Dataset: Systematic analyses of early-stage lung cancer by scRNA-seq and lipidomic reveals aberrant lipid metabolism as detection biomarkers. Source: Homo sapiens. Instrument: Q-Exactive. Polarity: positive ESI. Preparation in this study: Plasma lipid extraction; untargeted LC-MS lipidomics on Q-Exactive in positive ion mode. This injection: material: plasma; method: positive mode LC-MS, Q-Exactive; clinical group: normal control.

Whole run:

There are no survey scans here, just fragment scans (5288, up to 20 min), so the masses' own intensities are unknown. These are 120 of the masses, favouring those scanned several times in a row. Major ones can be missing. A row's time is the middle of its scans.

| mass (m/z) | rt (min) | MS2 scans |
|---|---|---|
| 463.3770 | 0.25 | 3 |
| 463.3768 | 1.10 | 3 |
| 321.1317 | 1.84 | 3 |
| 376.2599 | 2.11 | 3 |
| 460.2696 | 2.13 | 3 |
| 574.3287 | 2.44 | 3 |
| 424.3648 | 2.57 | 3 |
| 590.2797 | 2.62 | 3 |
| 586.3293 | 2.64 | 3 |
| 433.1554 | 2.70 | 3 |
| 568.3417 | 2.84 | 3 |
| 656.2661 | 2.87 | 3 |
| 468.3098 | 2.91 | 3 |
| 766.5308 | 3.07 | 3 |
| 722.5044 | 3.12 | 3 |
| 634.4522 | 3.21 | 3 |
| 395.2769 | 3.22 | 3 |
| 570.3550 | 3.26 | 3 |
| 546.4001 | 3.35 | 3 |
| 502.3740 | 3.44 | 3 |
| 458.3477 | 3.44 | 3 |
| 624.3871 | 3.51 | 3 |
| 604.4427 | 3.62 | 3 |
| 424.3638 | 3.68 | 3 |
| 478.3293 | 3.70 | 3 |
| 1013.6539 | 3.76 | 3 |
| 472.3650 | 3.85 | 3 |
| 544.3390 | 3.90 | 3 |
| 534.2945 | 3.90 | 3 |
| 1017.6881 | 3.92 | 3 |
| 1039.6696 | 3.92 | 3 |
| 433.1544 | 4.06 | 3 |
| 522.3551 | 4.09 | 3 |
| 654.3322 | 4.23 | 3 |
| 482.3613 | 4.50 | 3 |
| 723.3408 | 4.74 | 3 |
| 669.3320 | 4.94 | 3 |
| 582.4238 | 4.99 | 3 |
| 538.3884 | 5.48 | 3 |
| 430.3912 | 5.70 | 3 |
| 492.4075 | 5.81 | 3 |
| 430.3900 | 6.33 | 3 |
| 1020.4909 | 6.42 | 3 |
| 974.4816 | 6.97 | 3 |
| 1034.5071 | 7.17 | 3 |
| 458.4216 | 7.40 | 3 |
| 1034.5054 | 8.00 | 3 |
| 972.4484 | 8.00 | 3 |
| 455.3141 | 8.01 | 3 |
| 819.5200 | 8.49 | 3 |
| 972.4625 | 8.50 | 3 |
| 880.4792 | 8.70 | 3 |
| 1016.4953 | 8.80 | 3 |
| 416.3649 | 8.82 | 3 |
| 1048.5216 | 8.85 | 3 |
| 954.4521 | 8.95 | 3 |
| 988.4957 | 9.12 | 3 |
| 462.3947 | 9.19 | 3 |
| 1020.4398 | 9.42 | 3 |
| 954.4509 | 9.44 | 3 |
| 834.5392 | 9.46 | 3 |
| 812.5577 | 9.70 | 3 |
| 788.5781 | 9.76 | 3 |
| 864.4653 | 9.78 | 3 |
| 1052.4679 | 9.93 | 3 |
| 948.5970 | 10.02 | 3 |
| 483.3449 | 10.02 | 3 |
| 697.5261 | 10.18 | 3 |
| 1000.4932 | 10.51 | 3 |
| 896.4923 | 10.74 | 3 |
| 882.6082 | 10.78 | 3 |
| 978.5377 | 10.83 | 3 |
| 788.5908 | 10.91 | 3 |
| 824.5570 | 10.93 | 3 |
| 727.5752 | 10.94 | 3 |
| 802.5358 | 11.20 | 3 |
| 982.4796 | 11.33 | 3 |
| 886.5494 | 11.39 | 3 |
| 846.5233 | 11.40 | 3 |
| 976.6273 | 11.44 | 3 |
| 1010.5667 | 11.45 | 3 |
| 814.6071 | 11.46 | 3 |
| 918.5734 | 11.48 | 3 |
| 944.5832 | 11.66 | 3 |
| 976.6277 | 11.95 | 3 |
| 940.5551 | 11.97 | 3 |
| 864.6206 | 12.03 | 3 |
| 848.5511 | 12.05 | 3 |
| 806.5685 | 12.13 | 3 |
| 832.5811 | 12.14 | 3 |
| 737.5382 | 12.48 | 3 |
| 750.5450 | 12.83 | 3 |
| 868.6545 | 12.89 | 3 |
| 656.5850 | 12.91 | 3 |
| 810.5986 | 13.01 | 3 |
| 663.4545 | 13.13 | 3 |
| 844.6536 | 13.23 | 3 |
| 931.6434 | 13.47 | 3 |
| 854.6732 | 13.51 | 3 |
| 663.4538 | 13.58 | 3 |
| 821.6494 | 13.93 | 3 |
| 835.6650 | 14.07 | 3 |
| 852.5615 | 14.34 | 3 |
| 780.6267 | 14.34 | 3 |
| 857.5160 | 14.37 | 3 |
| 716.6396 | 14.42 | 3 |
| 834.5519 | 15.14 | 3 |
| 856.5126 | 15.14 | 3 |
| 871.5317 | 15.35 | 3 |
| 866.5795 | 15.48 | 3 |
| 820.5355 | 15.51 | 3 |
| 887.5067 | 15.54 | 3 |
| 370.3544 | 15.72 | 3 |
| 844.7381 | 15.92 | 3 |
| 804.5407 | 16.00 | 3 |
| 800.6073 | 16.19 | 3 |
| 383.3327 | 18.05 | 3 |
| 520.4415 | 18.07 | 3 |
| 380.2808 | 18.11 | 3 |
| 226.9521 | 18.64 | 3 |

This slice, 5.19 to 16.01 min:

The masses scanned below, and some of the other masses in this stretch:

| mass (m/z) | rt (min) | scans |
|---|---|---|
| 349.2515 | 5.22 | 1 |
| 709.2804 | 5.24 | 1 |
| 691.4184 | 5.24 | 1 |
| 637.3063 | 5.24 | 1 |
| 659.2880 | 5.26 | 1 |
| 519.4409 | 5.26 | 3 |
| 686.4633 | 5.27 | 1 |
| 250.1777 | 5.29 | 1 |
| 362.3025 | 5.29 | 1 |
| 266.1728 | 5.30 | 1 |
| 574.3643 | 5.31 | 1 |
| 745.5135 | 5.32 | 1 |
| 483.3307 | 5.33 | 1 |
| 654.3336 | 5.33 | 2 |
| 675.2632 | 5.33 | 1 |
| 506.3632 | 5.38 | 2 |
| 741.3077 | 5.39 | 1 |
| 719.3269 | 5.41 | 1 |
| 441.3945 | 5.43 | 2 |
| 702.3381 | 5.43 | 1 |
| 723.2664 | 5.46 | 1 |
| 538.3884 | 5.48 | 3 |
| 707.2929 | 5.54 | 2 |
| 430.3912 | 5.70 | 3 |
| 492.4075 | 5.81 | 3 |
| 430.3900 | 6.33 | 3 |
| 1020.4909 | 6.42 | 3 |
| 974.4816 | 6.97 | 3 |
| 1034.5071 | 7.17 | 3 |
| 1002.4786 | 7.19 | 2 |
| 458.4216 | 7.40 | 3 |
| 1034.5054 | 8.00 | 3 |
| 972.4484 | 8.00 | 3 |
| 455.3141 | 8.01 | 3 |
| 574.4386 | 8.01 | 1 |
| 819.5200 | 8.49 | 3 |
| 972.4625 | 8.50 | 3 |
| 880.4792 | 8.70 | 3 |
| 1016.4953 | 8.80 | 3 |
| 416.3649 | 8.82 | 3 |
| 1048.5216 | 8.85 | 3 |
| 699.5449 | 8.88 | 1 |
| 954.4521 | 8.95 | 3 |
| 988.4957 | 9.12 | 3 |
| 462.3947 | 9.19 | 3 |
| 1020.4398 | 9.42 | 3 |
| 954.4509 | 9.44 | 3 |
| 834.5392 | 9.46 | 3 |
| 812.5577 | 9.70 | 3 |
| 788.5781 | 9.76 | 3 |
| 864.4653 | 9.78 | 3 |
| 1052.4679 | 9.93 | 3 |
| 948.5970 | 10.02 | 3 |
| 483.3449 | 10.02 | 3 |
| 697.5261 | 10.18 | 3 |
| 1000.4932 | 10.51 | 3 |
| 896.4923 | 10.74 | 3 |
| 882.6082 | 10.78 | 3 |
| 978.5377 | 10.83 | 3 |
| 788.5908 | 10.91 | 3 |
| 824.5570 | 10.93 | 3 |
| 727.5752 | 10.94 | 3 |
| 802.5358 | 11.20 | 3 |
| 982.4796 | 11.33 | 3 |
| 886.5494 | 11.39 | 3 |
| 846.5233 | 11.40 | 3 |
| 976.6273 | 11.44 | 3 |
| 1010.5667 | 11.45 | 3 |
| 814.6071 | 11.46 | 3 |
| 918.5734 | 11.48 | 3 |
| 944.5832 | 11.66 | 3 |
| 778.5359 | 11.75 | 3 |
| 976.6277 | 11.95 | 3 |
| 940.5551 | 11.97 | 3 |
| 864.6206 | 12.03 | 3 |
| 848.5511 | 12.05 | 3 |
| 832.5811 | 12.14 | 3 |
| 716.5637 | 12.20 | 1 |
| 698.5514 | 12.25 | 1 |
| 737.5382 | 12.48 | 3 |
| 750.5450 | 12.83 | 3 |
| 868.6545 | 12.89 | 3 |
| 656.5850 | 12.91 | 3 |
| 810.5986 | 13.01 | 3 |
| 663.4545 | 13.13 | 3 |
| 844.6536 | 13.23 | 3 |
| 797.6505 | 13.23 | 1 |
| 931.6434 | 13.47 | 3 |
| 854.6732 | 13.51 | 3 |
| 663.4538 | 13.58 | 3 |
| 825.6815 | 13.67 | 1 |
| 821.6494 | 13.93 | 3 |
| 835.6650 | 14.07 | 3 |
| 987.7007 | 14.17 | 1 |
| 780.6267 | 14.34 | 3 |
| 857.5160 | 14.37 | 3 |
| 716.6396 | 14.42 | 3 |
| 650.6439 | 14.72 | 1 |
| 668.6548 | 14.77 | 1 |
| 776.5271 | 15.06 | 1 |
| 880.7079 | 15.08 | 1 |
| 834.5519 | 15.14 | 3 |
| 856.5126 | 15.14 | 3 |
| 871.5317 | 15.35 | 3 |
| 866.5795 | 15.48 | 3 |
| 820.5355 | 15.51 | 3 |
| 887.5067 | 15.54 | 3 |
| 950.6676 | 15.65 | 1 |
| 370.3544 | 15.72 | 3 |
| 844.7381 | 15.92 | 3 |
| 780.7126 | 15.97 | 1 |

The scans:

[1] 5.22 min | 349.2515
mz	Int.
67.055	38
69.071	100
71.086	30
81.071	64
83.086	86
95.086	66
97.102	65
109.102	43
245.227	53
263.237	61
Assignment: Likely formula C19H37ClO3 ([M+H]+, ion C19H38ClO3+). Another ion of the same compound would help confirm this.
Peaks:
  263.237 C18H31O+
  245.227 C18H29+
  109.102 C8H13+
  97.102 C7H13+
  95.086 C7H11+
  83.086 C6H11+
  81.071 C6H9+
  71.086 C5H11+
  69.071 C5H9+
  67.055 C5H7+

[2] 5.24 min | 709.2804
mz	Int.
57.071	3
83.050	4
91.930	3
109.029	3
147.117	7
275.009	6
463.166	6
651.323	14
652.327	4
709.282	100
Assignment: Low-mass fragments fit 57.071 C4H9+. No formula scored well. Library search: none.

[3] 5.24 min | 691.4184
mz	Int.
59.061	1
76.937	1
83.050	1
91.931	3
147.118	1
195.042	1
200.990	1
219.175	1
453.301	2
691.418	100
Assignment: Best ion formula, uncertain: C40H60NaO8+. This scan alone may not settle the call.

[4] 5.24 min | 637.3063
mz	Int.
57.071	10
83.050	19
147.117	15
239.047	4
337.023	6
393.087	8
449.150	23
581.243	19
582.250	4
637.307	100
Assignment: Best ion formula, uncertain: C33H51O8P2+.
Peaks:
  637.307 precursor
  581.243 C29H43O8P2+ (loss of C4H8)
  449.150 C19H31O8P2+ (loss of C14H20)
  393.087 C15H23O8P2+
  147.117 C11H15+
  83.050 C5H7O+
  57.071 C4H9+

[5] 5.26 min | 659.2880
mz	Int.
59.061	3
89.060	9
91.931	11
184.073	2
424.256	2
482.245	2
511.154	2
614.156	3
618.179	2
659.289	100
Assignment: Best ion formula, uncertain: C33H50NaO8P2+. Another ion of the same compound would help confirm this.

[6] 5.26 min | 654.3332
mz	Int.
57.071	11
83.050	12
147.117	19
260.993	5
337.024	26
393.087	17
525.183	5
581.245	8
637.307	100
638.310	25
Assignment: [M+NH4]+ of C33H50O8P2; best candidate, uncertain: CC(C)(C)c1ccc(OP2(=O)OCC3(CO2)COP(=O)(Oc2ccc(C(C)(C)C)cc2C(C)(C)C)OC3)c(C(C)(C)C)c1.
Possible structures for C33H50O8P2 [M+NH4]+ (probability):
  0.62 CC(C)(C)c1ccc(OP2(=O)OCC3(CO2)COP(=O)(Oc2ccc(C(C)(C)C)cc2C(C)(C)C)OC3)c(C(C)(C)C)c1
  0.38 other
Peaks:
  637.307 C33H51O8P2+ (loss of NH3)
  581.245 C29H43O8P2+ (loss of C4H11N)
  525.183 C25H35O8P2+ (loss of C8H19N)
  393.087 C15H23O8P2+
  260.993 C5H11O8P2+
  147.117 C11H15+
  83.050 C5H7O+
  57.071 C4H9+

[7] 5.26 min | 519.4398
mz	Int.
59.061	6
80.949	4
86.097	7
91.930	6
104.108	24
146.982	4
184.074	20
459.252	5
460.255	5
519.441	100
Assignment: Low-mass fragments fit 104.108 C5H14NO+, 86.097 C5H12N+, 59.061 C2H7N2+. Often a marker: 104.108 (choline); isomers are possible. No formula scored well. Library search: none.

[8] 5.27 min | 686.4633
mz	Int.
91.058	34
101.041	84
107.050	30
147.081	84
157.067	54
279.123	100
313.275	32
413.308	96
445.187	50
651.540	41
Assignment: Likely formula C40H60O8 ([M+NH4]+, ion C40H64NO8+).
Possible structures for C40H60O8 [M+NH4]+ (probability):
  0.15 CC(C)(C)c1cc(CCC(=O)OCC2(COC(=O)CCc3cc(C(C)(C)C)c(O)c(C(C)(C)C)c3)COCOC2)cc(C(C)(C)C)c1O (in silico)
  0.04 CC(COC=O)(COC(=O)CCc1cc(C(C)(C)C)c(O)c(C(C)(C)C)c1)COC(=O)CCc1cc(C(C)(C)C)c(O)c(C(C)(C)C)c1
  0.81 other
Peaks:
  445.187 C24H29O8+
  413.308 C27H41O3+
  313.275 C19H37O3+
  279.123 C15H19O5+
  157.067 C11H9O+
  147.081 C10H11O+
  107.050 C7H7O+

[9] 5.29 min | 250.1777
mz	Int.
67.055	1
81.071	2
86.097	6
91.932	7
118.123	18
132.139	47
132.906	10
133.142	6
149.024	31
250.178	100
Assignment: [M+Na]+ of C13H25NO2; a weak lead is 13-aminotridec-8-enoic acid, NCCCCC=CCCCCCCC(=O)O or something close to it. Another ion of the same compound would help confirm this.
Peaks:
  250.178 precursor
  132.139 C7H18NO+ (loss of C6H7NaO)
  118.123 C6H16NO+ (loss of C7H9NaO)
  86.097 C5H12N+ (loss of C8H13NaO2)

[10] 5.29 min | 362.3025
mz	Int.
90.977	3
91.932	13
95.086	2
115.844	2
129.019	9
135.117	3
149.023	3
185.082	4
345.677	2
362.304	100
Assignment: Best ion formula, uncertain: C21H41NNaO2+. Another ion of the same compound would help confirm this.

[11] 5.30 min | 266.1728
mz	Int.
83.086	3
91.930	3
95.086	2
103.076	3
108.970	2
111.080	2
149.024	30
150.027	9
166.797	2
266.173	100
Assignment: The ion is C13H25NNaO3+. Another ion of the same compound would help confirm this.

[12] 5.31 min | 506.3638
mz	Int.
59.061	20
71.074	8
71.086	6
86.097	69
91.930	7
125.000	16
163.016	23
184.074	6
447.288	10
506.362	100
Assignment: Best ion formula, uncertain: C26H53NO6P+. Class: Glycerophospholipids. This scan alone may not settle the call.
Peaks:
  506.362 precursor
  447.288 C23H44O6P+ (loss of C3H9N)
  163.016 C5H8O4P+
  125.000 C2H6O4P+
  86.097 C5H12N+
  71.086 C5H11+

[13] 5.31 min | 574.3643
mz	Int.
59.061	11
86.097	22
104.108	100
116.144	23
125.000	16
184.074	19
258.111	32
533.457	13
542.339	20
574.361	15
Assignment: Best ion formula, uncertain: C28H58KNO6P+.
Peaks:
  574.361 precursor
  542.339 C27H54KNO5P+ (loss of CH4O)
  116.144 C7H18N+
  104.108 C5H14NO+
  86.097 C5H12N+

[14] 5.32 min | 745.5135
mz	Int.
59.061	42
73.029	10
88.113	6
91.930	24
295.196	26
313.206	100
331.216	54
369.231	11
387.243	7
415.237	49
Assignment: Low-mass fragments fit 88.113 C5H14N+, 73.029 C3H5O2+, 59.061 C2H7N2+. No formula scored well. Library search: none.

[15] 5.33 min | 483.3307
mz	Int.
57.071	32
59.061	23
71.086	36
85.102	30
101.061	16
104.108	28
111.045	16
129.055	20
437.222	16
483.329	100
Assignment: Low-mass fragments fit 104.108 C5H14NO+, 85.102 C6H13+, 71.086 C5H11+, 59.061 C2H7N2+, 57.071 C4H9+. Often a marker: 104.108 (choline); isomers are possible. No formula scored well. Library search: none.

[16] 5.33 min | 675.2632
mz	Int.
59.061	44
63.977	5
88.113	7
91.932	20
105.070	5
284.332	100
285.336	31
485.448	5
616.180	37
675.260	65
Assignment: Elutes with scan 6, and the two masses fit one molecule, C33H50O8P2, as [M+NH4]+ there and [M+K]+ here. That would make the ion C33H50KO8P2+.

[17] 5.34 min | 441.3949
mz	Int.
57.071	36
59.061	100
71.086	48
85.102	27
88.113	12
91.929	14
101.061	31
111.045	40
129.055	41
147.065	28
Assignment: Likely formula C27H52O4 ([M+H]+, ion C27H53O4+).
Possible structures for C27H52O4 [M+H]+ (probability):
  0.14 CCCCCCCCCCCCCOC(=O)CCCCC(=O)OCCCCCCCC (in silico)
  0.86 other
Peaks:
  147.065 C6H11O4+
  129.055 C6H9O3+
  111.045 C6H7O2+
  101.061 C5H9O2+
  85.102 C6H13+
  71.086 C5H11+
  57.071 C4H9+

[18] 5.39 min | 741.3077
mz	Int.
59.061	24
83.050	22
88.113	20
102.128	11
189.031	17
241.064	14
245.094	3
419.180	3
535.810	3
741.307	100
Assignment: Low-mass fragments fit 102.128 C6H16N+, 88.113 C5H14N+, 59.061 C2H7N2+. No formula scored well. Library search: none.

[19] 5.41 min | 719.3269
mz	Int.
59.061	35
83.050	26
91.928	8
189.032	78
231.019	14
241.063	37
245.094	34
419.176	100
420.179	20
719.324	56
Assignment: Low-mass fragments fit 59.061 C2H7N2+. No formula scored well. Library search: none.

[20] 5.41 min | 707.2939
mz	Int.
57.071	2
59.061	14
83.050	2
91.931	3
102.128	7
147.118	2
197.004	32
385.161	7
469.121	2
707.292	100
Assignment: Low-mass fragments fit 147.118 C11H15+, 102.128 C6H16N+, 59.061 C2H7N2+, 57.071 C4H9+. No formula scored well. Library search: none.

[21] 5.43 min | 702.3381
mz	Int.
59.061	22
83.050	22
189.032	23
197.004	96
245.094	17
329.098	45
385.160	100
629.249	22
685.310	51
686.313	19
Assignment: Candidate ion formulas, none certain: C40H46F2N3O6+, score 0.78; C39H48N3O9+, score 0.11. Under C40H46F2N3O6+: assigned ions: 685.310 C40H43F2N2O6+, 629.249 C36H35F2N2O6+, 83.050 C5H7O+, 59.061 C2H7N2+. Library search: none.

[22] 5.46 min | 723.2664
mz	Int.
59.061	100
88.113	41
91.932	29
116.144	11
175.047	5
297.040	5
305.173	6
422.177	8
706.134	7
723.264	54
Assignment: Low-mass fragments fit 116.144 C7H18N+, 88.113 C5H14N+, 59.061 C2H7N2+. No formula scored well. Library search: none.

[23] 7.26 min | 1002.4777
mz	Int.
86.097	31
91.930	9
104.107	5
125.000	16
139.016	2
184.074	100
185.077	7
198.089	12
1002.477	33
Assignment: Low-mass fragments fit 104.107 C5H14NO+, 86.097 C5H12N+. No formula scored well. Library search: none.

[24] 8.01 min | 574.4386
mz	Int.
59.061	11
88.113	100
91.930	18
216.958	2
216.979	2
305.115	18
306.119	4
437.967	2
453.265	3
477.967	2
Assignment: Low-mass fragments fit 88.113 C5H14N+, 59.061 C2H7N2+. No formula scored well. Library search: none.

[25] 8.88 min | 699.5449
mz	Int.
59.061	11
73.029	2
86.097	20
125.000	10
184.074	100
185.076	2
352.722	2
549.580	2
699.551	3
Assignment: [M+H]+ of SM 34:3;O2, C39H75N2O6P (rule-based lipid annotation).
Peaks:
  699.551 precursor
  86.097 C5H12N+
  59.061 C2H7N2+

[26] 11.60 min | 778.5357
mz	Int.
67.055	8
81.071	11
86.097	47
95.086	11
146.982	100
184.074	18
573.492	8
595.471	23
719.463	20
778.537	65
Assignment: The ion is C42H78NNaO8P+. Class: Glycerophospholipids.
Peaks:
  778.537 precursor
  719.463 C39H69NaO8P+ (loss of C3H9N)
  146.982 C2H5NaO4P+
  95.086 C7H11+
  86.097 C5H12N+
  81.071 C6H9+
  67.055 C5H7+

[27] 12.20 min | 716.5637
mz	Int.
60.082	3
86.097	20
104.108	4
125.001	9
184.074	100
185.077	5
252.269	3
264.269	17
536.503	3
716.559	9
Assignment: Likely formula C40H78NO7P ([M+H]+, ion C40H79NO7P+).
Peaks:
  716.559 precursor
  264.269 C18H34N+
  125.001 C2H6O4P+
  86.097 C5H12N+

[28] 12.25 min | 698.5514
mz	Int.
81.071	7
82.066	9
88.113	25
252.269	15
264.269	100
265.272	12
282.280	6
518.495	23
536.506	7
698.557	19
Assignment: Elutes with scan 27, and together they fit one molecule, C40H78NO7P, as [M+H]+ there and [M+H-H2O]+ here. From this scan alone: A weak lead: HexCer 34:2;O2, C40H75NO8, [M+H]+.
Peaks:
  698.557 precursor
  536.506 C34H66NO3+ (loss of C6H10O5)
  518.495 C34H64NO2+ (loss of C6H12O6)
  282.280 C18H36NO+
  264.269 C18H34N+
  252.269 C17H34N+
  88.113 C5H14N+
  82.066 C5H8N+
  81.071 C6H9+

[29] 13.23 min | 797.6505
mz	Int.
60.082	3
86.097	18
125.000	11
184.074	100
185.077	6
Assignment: The ion is C46H90N2O6P+.
Peaks:
  86.097 C5H12N+

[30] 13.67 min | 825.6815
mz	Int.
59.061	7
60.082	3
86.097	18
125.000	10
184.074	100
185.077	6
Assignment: The ion is C48H94N2O6P+.
Peaks:
  86.097 C5H12N+
  59.061 C2H7N2+

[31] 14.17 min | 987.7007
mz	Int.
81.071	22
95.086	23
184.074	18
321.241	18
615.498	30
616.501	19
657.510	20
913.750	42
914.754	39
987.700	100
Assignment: Low-mass fragments fit 95.086 C7H11+, 81.071 C6H9+. No formula scored well. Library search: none.

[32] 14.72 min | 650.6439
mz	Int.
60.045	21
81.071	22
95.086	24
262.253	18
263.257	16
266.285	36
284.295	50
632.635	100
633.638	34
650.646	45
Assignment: The ion is C42H84NO3+.
Peaks:
  650.646 precursor
  632.635 C42H82NO2+ (loss of H2O)
  284.295 C18H38NO+
  266.285 C18H36N+
  262.253 C18H32N+
  95.086 C7H11+
  81.071 C6H9+
  60.045 C2H6NO+

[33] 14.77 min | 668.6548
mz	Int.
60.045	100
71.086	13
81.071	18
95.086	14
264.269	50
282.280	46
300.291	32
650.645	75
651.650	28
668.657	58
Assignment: Likely the lipid Cer 42:0;O3 (C42H85NO4, [M+H]+).
Peaks:
  668.657 precursor
  650.645 C42H84NO3+ (loss of H2O)
  300.291 C18H38NO2+
  282.280 C18H36NO+
  264.269 C18H34N+
  95.086 C7H11+
  81.071 C6H9+
  71.086 C5H11+
  60.045 C2H6NO+

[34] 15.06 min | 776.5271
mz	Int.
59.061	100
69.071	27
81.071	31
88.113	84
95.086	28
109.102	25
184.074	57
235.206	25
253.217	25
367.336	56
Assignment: PC 36:7, C44H74NO8P, [M+H]+; phosphatidylcholine by its class-specific fragments.
Peaks:
  367.336 C27H43+
  253.217 C16H29O2+
  235.206 C16H27O+
  109.102 C8H13+
  95.086 C7H11+
  88.113 C5H14N+
  81.071 C6H9+
  69.071 C5H9+

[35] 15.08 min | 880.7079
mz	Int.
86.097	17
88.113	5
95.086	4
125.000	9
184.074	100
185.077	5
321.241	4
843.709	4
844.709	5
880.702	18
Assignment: Likely the lipid PC O-44:4 (C52H98NO7P, [M+H]+).
Peaks:
  125.000 C2H6O4P+
  95.086 C7H11+
  88.113 C5H14N+
  86.097 C5H12N+

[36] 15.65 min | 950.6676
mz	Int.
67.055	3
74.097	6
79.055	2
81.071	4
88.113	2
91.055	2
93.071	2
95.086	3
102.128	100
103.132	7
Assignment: Low-mass fragments fit 102.128 C6H16N+, 74.097 C4H12N+. No formula scored well. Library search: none.

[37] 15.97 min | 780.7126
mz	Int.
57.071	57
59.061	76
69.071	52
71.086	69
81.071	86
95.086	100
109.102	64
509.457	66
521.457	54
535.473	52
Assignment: Likely formula C48H90O6 ([M+NH4]+, ion C48H94NO6+).
Peaks:
  535.473 C34H63O4+
  521.457 C33H61O4+
  509.457 C32H61O4+
  109.102 C8H13+
  95.086 C7H11+
  81.071 C6H9+
  71.086 C5H11+
  69.071 C5H9+
  57.071 C4H9+

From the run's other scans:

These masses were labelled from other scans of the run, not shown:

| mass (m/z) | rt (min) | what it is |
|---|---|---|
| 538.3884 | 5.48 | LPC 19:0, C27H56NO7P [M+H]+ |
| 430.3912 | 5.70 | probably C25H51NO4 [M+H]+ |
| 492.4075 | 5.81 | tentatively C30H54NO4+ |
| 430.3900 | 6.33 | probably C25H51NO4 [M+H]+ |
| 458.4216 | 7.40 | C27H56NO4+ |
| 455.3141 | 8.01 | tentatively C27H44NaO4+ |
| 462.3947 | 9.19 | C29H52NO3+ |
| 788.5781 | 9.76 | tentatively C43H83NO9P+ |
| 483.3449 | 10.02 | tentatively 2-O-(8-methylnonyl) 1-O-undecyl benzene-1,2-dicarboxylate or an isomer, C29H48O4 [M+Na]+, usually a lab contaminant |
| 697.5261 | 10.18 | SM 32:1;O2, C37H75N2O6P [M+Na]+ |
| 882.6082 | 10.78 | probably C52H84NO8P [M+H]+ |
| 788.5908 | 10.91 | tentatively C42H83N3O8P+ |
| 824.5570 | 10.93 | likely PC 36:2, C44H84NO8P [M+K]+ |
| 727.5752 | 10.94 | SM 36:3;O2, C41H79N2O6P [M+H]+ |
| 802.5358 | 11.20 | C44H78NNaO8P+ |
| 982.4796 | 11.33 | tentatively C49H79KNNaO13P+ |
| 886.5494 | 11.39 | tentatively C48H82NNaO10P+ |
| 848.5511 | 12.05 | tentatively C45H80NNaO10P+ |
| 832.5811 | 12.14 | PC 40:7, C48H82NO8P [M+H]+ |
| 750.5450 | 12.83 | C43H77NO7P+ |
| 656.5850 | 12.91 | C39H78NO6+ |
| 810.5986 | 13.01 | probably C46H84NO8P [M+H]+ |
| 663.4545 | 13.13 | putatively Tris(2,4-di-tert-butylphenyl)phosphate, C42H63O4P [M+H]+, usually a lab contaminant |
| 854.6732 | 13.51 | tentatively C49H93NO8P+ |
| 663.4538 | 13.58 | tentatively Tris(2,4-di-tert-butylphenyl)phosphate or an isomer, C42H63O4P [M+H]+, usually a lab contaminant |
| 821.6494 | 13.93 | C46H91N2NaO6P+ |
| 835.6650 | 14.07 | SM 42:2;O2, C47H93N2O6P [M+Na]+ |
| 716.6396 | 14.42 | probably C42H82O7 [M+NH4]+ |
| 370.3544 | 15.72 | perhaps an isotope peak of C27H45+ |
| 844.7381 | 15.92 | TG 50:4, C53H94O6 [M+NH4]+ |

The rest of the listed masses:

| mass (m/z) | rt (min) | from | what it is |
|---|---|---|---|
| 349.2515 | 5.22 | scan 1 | probably C19H37ClO3 [M+H]+ |
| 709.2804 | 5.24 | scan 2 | not assigned |
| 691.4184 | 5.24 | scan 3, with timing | probably [M+Na]+ of the molecule that gives 686.4633 (C40H60O8) |
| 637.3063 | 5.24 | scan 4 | tentatively C33H51O8P2+ |
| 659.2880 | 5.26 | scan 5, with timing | probably [M+Na]+ of the molecule that gives 654.3336 (C33H50O8P2), usually a lab contaminant |
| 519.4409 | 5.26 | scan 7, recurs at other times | not assigned (perhaps background, or a peak's tail) |
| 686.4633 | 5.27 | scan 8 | probably C40H60O8 [M+NH4]+ |
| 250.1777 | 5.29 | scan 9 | tentatively 13-aminotridec-8-enoic acid or an isomer, C13H25NO2 [M+Na]+ |
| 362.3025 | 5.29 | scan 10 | tentatively C21H41NNaO2+ |
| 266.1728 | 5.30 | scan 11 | probably C13H25NNaO3+ |
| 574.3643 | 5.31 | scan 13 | tentatively C28H58KNO6P+ |
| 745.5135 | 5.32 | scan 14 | not assigned |
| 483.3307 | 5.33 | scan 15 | not assigned |
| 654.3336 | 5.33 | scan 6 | tentatively CC(C)(C)c1ccc(OP2(=O)OCC3(CO2)COP(=O)(Oc2ccc(C(C)(C)C)cc2C(C)(C)C)OC3)c(C(C)(C)C)c1, C33H50O8P2 [M+NH4]+, usually a lab contaminant |
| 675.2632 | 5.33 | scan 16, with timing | probably [M+K]+ of the molecule that gives 654.3336 (C33H50O8P2), usually a lab contaminant |
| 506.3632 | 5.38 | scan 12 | tentatively C26H53NO6P+ |
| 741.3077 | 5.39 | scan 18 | not assigned |
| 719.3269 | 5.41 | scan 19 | not assigned |
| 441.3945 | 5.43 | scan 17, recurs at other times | probably C27H52O4 [M+H]+ (perhaps background, or a peak's tail) |
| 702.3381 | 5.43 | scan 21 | not assigned |
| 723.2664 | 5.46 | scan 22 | not assigned |
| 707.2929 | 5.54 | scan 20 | not assigned |
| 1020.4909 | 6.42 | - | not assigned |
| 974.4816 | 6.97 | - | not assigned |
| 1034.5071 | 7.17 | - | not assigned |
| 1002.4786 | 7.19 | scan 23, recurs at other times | not assigned (perhaps background, or a peak's tail) |
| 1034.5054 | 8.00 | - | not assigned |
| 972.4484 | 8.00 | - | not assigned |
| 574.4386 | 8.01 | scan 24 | not assigned |
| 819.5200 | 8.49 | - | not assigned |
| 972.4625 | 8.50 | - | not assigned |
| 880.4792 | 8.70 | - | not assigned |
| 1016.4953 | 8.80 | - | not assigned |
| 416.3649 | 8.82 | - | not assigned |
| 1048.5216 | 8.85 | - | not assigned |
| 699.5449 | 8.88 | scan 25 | SM 34:3;O2, C39H75N2O6P [M+H]+ |
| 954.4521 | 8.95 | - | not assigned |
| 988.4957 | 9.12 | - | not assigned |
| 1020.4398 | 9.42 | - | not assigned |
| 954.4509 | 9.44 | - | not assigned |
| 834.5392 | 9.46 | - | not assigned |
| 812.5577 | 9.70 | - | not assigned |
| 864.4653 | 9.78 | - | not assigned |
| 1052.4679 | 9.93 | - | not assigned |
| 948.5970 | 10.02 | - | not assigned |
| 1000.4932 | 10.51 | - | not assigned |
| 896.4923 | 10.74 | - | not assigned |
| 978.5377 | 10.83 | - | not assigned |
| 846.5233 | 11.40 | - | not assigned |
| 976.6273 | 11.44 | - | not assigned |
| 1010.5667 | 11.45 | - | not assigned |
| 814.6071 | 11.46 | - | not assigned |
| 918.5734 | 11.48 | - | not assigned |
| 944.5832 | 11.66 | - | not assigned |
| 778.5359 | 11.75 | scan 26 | C42H78NNaO8P+ |
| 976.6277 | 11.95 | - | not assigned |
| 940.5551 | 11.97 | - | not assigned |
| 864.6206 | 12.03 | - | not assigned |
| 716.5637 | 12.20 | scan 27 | probably C40H78NO7P [M+H]+ |
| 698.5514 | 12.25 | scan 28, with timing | tentatively HexCer 34:2;O2, C40H75NO8 [M+H]+, though it may just be [M+H-H2O]+ of the molecule that gives 716.5637 (C40H78NO7P) |
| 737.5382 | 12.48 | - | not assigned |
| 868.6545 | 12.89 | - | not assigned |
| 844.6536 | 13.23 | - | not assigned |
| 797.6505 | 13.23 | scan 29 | C46H90N2O6P+ |
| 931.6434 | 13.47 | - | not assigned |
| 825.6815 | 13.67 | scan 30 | C48H94N2O6P+ |
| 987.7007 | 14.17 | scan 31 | not assigned |
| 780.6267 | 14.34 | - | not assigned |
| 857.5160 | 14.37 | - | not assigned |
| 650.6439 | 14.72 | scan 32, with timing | probably [M+H-H2O]+ of the molecule that gives 668.6548 (likely Cer 42:0;O3) |
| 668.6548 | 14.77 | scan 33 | likely Cer 42:0;O3, C42H85NO4 [M+H]+ |
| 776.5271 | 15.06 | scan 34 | PC 36:7, C44H74NO8P [M+H]+ |
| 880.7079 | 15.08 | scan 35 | likely PC O-44:4, C52H98NO7P [M+H]+ |
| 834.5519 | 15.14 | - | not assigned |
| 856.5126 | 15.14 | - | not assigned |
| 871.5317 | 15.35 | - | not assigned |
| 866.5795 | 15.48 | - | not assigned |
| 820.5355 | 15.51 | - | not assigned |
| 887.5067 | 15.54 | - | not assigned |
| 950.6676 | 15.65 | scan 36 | not assigned |
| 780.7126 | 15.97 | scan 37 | probably C48H90O6 [M+NH4]+ |

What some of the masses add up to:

- At 5.27 min, 2 masses probably come from one molecule, C40H60O8: 686.4633 [M+NH4]+ and 691.4184 [M+Na]+.
- At 5.33 min, 3 masses probably come from one molecule, tentatively CC(C)(C)c1ccc(OP2(=O)OCC3(CO2)COP(=O)(Oc2ccc(C(C)(C)C)cc2C(C)(C)C)OC3)c(C(C)(C)C)c1 (C33H50O8P2), usually a lab contaminant: 654.3336 [M+NH4]+, 659.2880 [M+Na]+ and 675.2632 [M+K]+.
- At 14.77 min, 2 masses probably come from one molecule, likely Cer 42:0;O3 (C42H85NO4): 668.6548 [M+H]+ and 650.6439 [M+H-H2O]+.